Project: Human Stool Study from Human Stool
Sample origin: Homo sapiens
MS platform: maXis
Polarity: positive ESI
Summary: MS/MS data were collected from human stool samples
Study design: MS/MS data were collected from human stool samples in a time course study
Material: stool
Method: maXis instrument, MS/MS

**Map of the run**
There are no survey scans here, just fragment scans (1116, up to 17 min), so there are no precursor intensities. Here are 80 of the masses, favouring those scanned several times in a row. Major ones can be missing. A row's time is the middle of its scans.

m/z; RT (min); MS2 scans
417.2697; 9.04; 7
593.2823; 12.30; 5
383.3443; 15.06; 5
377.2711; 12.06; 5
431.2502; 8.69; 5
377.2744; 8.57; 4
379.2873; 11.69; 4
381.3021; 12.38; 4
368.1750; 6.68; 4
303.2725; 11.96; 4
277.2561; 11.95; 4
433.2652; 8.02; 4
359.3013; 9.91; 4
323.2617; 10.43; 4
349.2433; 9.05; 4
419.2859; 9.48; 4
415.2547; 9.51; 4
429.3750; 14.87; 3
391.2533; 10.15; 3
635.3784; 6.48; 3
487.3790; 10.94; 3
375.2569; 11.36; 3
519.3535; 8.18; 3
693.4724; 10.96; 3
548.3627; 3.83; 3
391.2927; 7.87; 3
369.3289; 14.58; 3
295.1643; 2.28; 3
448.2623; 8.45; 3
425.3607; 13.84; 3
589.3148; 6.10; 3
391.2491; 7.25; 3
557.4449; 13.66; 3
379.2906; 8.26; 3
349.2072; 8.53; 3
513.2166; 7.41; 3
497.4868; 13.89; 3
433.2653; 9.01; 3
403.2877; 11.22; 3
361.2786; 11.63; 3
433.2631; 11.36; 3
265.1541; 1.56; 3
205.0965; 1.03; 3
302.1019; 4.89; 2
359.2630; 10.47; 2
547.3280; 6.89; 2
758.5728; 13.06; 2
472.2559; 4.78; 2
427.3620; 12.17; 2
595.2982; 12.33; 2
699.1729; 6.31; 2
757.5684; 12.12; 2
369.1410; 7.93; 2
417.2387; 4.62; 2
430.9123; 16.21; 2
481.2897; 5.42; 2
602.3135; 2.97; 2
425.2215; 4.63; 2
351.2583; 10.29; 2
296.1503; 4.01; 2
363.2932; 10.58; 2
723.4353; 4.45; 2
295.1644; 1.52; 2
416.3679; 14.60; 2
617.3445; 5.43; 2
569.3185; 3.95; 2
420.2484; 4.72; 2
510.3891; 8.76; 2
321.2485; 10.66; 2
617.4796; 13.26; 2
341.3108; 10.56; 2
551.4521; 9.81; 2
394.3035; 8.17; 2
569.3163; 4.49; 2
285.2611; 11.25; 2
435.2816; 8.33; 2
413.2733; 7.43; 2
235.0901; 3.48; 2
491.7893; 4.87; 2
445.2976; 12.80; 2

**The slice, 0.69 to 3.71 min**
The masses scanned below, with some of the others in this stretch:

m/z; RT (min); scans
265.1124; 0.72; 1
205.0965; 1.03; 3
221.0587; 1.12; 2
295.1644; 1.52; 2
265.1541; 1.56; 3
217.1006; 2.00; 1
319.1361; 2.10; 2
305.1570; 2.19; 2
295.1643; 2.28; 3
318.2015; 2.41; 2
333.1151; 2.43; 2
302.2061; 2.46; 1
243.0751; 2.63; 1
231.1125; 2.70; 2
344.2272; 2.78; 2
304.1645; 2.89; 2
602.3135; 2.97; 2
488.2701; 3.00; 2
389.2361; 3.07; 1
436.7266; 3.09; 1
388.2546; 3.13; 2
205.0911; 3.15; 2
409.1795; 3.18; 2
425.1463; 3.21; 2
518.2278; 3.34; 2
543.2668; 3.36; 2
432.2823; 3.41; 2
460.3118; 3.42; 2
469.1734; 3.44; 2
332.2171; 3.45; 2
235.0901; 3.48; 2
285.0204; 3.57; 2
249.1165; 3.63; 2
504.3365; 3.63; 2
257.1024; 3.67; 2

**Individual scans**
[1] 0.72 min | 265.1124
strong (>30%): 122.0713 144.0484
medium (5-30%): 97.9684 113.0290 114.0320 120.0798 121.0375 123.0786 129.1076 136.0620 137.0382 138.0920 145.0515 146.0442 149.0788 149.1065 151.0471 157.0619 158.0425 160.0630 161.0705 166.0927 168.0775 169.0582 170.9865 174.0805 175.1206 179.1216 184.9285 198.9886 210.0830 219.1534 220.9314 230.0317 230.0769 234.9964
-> Composition C12H17N4OS+; not identified further. Confidence 0.98.
Peaks: 97.9684 C3NOS+; 120.0798 C8H10N+; 122.0713 C6H8N3+; 138.0920 C8H12NO+; 144.0484 C6H10NOS+; 149.1065 C9H13N2+; 161.0705 C9H9N2O+; 230.0769 C12H12N3S+ (H2O + NH3 lost)

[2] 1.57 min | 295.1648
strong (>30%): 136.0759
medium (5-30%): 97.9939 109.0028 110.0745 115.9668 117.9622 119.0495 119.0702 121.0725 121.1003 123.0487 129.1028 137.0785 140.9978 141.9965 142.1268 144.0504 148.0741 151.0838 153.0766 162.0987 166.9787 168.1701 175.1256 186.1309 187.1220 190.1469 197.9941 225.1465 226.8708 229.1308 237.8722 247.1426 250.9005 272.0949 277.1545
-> Ion C15H23N2O4+, likely [M+H]+ of C15H22N2O4; structure open. Confidence 0.79. Class: Carboxylic acids and derivatives.
Peaks: 109.0028 C4HN2O2+; 119.0495 C8H7O+; 119.0702 C5H11O3+; 121.1003 C9H13+; 129.1028 C6H13N2O+; 136.0759 C8H10NO+; 148.0741 C9H10NO+; 187.1220 C12H15N2+; 225.1465 C13H21O3+ (C2H2N2O lost); 247.1426 C14H19N2O2+ (CH4O2 lost); 277.1545 C15H21N2O3+ (H2O lost)

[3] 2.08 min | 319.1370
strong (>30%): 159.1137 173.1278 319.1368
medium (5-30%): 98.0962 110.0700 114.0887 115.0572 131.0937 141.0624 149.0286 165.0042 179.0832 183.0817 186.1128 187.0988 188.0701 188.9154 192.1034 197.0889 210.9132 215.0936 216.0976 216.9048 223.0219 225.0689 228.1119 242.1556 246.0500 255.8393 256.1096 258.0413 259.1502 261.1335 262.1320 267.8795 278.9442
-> Small ions: 98.0962 C6H12N+. No formula scored well. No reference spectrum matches.

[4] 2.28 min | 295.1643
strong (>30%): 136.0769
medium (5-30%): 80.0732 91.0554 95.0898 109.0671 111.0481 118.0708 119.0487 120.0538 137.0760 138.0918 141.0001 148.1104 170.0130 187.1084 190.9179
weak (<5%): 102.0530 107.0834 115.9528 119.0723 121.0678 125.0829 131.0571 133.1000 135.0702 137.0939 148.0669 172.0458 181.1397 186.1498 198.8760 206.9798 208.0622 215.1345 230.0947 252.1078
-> Ion C15H23N2O4+, likely [M+H]+ of C15H22N2O4; structure open. Confidence 0.87.
Peaks: 91.0554 C7H7+; 107.0834 C3H11N2O2+; 119.0487 C8H7O+; 133.1000 C10H13+; 136.0769 C8H10NO+; 137.0939 C4H13N2O3+; 138.0918 C8H12NO+; 148.1104 C10H14N+; 186.1498 C10H20NO2+; 187.1084 C8H15N2O3+; 208.0622 C10H10NO4+ (C5H13N lost)

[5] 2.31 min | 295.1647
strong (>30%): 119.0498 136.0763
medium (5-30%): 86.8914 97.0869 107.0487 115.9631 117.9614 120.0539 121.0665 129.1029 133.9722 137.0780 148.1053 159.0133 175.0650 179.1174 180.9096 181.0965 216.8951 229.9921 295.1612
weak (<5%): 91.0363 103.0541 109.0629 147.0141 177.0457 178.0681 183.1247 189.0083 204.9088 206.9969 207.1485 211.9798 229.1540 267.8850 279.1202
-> Ion C15H23N2O4+, likely [M+H]+ of C15H22N2O4; structure open. Confidence 0.85.
Peaks: 103.0541 C8H7+; 107.0487 C7H7O+; 109.0629 C7H9O+; 119.0498 C8H7O+; 121.0665 C8H9O+; 129.1029 C6H13N2O+; 136.0763 C8H10NO+; 179.1174 C10H15N2O+; 181.0965 C9H13N2O2+; 207.1485 C12H19N2O+ (C3H4O3 lost); 229.1540 C11H21N2O3+ (C4H2O lost)

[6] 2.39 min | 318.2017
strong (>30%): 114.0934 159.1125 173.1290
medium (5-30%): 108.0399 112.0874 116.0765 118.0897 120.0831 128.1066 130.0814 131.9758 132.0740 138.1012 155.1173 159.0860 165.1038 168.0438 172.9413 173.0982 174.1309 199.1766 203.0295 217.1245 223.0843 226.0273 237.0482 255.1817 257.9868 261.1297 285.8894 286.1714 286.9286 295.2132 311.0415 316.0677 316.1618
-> Tentative composition C14H28N3O5+. This scan alone may not settle the call. Confidence 0.86.
Peaks: 112.0874 C5H10N3+; 128.1066 C7H14NO+; 138.1012 C7H12N3+; 155.1173 C8H15N2O+; 159.1125 C7H15N2O2+; 165.1038 C9H13N2O+; 168.0438 C11H6NO+; 173.0982 C12H13O+; 173.1290 C8H17N2O2+
Possible structures for C14H27N3O5 [M+H]+ (probability): Ser-Val-Leu, CC(C)CC(NC(=O)C(NC(=O)C(N)CO)C(C)C)C(=O)O: 0.12; Ser-Val-Ile, CCC(C)C(NC(=O)C(NC(=O)C(N)CO)C(C)C)C(=O)O: 0.10; CC(C)CC(NC(=O)C(NC(=O)C(O)CN)C(C)C)C(=O)O: 0.03; not listed: 0.75

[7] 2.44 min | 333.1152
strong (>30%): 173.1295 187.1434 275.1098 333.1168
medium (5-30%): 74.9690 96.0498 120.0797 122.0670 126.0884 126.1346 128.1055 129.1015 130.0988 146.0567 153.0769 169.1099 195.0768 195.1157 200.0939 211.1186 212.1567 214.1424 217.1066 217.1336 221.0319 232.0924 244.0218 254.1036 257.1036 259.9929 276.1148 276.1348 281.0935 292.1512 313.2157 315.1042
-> Formula candidates: C12H22N4O3PS+ 0.16. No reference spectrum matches.

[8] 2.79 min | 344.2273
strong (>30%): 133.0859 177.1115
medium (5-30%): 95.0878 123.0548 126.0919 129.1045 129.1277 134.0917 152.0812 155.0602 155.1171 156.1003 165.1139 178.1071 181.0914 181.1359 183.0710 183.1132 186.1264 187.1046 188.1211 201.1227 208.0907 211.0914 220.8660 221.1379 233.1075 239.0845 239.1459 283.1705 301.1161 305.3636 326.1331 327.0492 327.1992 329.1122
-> Tentatively heptaethylene glycol, OCCOCCOCCOCCOCCOCCOCCO (C14H30O8, [M+NH4]+). Confidence 0.55.
Peaks: 129.1277 C8H17O+; 133.0859 C6H13O3+; 156.1003 C8H14NO2+; 165.1139 C7H17O4+; 177.1115 C8H17O4+; 178.1071 C7H16NO4+; 186.1264 C13H16N+; 327.1992 C14H31O8+ (NH3 lost)
Possible structures for C14H30O8 [M+NH4]+ (probability): heptaethylene glycol, OCCOCCOCCOCCOCCOCCOCCO: 0.55; not listed: 0.45

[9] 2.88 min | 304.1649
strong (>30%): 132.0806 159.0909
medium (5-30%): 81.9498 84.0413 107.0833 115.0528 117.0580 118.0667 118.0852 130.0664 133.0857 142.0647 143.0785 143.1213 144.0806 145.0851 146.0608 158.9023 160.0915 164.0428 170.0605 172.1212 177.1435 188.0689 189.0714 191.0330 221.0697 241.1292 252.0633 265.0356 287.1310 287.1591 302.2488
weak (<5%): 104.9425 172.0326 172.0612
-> [M+H]+ of C16H21N3O3; a weak lead is tryptophylvaline, CC(C)C(NC(=O)C(N)Cc1c[nH]c2ccccc12)C(=O)O or something close to it. Confidence 0.67. Class: Carboxylic acids and derivatives.
Peaks: 107.0833 C3H11N2O2+; 115.0528 C9H7+; 118.0667 C8H8N+; 118.0852 C5H12NO2+; 130.0664 C9H8N+; 132.0806 C9H10N+; 142.0647 C10H8N+; 144.0806 C10H10N+; 146.0608 C9H8NO+; 159.0909 C10H11N2+; 170.0605 C11H8NO+; 188.0689 C11H10NO2+

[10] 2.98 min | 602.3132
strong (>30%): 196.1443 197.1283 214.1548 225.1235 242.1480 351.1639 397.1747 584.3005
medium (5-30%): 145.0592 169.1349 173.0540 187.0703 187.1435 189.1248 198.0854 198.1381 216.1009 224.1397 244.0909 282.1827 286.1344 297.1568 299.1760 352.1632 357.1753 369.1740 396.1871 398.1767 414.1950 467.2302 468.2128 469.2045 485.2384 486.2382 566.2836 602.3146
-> Ion C25H44N7O10+, likely [M+H]+ of C25H43N7O10; structure open. Confidence 0.97. Class: Carboxylic acids and derivatives.
Peaks: 169.1349 C9H17N2O+; 187.0703 C7H11N2O4+; 187.1435 C9H19N2O2+; 189.1248 C8H17N2O3+; 196.1443 C10H18N3O+; 197.1283 C10H17N2O2+; 214.1548 C10H20N3O2+; 224.1397 C11H18N3O2+; 225.1235 C11H17N2O3+; 468.2128 C20H30N5O8+; 584.3005 C25H42N7O9+ (H2O lost); 602.3146 C25H44N7O10+ (precursor)

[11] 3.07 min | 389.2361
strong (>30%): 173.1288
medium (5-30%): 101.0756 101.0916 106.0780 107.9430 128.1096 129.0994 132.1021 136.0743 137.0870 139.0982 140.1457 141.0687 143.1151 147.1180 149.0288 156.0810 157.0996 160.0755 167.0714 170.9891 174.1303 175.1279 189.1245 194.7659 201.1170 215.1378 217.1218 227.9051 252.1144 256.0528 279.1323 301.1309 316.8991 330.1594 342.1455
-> Tentative composition C16H37O10+. This ion alone may not settle the call. Much of the strong signal is not assigned to this ion.

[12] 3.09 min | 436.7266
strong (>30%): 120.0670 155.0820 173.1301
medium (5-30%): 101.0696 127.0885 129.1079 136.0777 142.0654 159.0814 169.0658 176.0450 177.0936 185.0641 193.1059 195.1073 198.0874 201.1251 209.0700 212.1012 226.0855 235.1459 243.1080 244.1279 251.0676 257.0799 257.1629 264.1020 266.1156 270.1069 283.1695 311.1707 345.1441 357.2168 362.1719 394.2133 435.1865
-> Small ions: 127.0885 C6H11N2O+, 101.0696 C4H9N2O+. No formula scored well. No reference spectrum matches.

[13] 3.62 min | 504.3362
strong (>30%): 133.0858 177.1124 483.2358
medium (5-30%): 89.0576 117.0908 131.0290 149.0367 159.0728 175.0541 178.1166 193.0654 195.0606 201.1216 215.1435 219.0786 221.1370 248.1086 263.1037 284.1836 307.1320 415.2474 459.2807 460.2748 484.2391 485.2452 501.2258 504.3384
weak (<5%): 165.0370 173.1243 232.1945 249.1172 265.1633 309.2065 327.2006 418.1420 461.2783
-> Tentative composition C22H50NO11+. This spectrum alone may not be enough to confirm it. Confidence 0.62.
Peaks: 117.0908 C6H13O2+; 133.0858 C6H13O3+; 177.1124 C8H17O4+; 193.0654 C14H9O+; 215.1435 C15H19O+; 221.1370 C10H21O5+; 265.1633 C12H25O6+; 327.2006 C14H31O8+; 459.2807 C20H43O11+ (C2H7N lost); 460.2748 C19H42NO11+ (C3H8 lost); 504.3384 C22H50NO11+ (precursor)

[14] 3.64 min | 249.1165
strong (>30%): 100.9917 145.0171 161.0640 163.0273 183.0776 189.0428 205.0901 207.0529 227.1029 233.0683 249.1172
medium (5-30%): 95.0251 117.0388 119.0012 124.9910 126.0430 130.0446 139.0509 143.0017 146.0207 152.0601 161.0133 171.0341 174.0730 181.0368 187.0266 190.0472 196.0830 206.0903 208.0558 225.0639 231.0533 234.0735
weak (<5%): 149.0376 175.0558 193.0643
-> Likely calcium adduct ion: CaC10H24NOCl+. Confidence 0.53.

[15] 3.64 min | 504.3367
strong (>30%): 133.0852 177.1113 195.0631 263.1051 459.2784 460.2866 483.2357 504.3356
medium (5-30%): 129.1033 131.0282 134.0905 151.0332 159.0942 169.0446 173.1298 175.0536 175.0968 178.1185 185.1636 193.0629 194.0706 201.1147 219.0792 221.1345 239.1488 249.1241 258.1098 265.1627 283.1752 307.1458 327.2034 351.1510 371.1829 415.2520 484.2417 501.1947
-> Tentative composition C22H50NO11+. This spectrum alone may not be enough to confirm it. Confidence 0.62.
Peaks: 133.0852 C6H13O3+; 175.0968 C8H15O4+; 177.1113 C8H17O4+; 193.0629 C14H9O+; 195.0631 C10H11O4+; 221.1345 C17H17+; 239.1488 C10H23O6+; 265.1627 C12H25O6+; 283.1752 C12H27O7+; 327.2034 C14H31O8+; 415.2520 C18H39O10+ (C4H11NO lost); 459.2784 C20H43O11+ (C2H7N lost); 504.3356 C22H50NO11+ (precursor)

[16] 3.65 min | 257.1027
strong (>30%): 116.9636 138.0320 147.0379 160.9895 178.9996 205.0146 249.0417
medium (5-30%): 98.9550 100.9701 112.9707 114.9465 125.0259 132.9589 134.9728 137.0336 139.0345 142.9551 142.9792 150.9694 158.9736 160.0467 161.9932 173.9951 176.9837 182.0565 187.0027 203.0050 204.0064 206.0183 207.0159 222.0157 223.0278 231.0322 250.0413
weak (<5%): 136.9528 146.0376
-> Likely metal adduct ion. Confidence 0.71.

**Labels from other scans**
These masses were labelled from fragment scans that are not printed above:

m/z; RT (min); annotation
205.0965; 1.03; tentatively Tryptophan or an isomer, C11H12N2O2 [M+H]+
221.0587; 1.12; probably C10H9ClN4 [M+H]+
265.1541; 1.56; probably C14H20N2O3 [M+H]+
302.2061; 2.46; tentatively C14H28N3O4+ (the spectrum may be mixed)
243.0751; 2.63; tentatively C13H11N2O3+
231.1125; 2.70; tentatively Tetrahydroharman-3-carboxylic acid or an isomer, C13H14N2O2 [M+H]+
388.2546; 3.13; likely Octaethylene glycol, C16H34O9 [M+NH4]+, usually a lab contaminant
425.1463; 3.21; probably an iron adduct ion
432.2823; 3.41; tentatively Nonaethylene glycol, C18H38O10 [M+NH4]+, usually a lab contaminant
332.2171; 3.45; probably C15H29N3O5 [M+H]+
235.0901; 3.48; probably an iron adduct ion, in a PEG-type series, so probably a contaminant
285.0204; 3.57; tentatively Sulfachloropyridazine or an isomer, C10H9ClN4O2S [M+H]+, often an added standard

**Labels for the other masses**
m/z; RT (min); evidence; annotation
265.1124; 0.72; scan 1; C12H17N4OS+
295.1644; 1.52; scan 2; probably C15H22N2O4 [M+H]+
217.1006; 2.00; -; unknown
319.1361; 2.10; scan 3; unknown
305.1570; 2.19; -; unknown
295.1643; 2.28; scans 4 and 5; probably C15H22N2O4 [M+H]+
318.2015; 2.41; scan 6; tentatively C14H28N3O5+
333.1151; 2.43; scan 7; unknown
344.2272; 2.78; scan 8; tentatively heptaethylene glycol, C14H30O8 [M+NH4]+, usually a lab contaminant
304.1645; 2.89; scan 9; tentatively tryptophylvaline or an isomer, C16H21N3O3 [M+H]+
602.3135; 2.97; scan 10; probably C25H43N7O10 [M+H]+
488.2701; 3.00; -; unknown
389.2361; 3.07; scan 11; tentatively C16H37O10+ (the spectrum may be mixed)
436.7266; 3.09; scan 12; unknown
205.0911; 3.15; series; likely a PEG-type polymer or detergent, in a series 44.026 Da apart in neutral mass
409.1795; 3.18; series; likely a PEG-type polymer or detergent, in a series 44.026 Da apart in neutral mass
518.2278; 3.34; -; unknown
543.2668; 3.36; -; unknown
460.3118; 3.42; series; likely a PEG-type polymer or detergent, in a series 44.026 Da apart in neutral mass
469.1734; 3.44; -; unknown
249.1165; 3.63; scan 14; probably a calcium adduct ion, in a PEG-type series, so probably a contaminant
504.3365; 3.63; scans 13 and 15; tentatively C22H50NO11+, in a PEG-type series, so probably a contaminant
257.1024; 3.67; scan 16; probably a metal adduct ion, in a PEG-type series, so probably a contaminant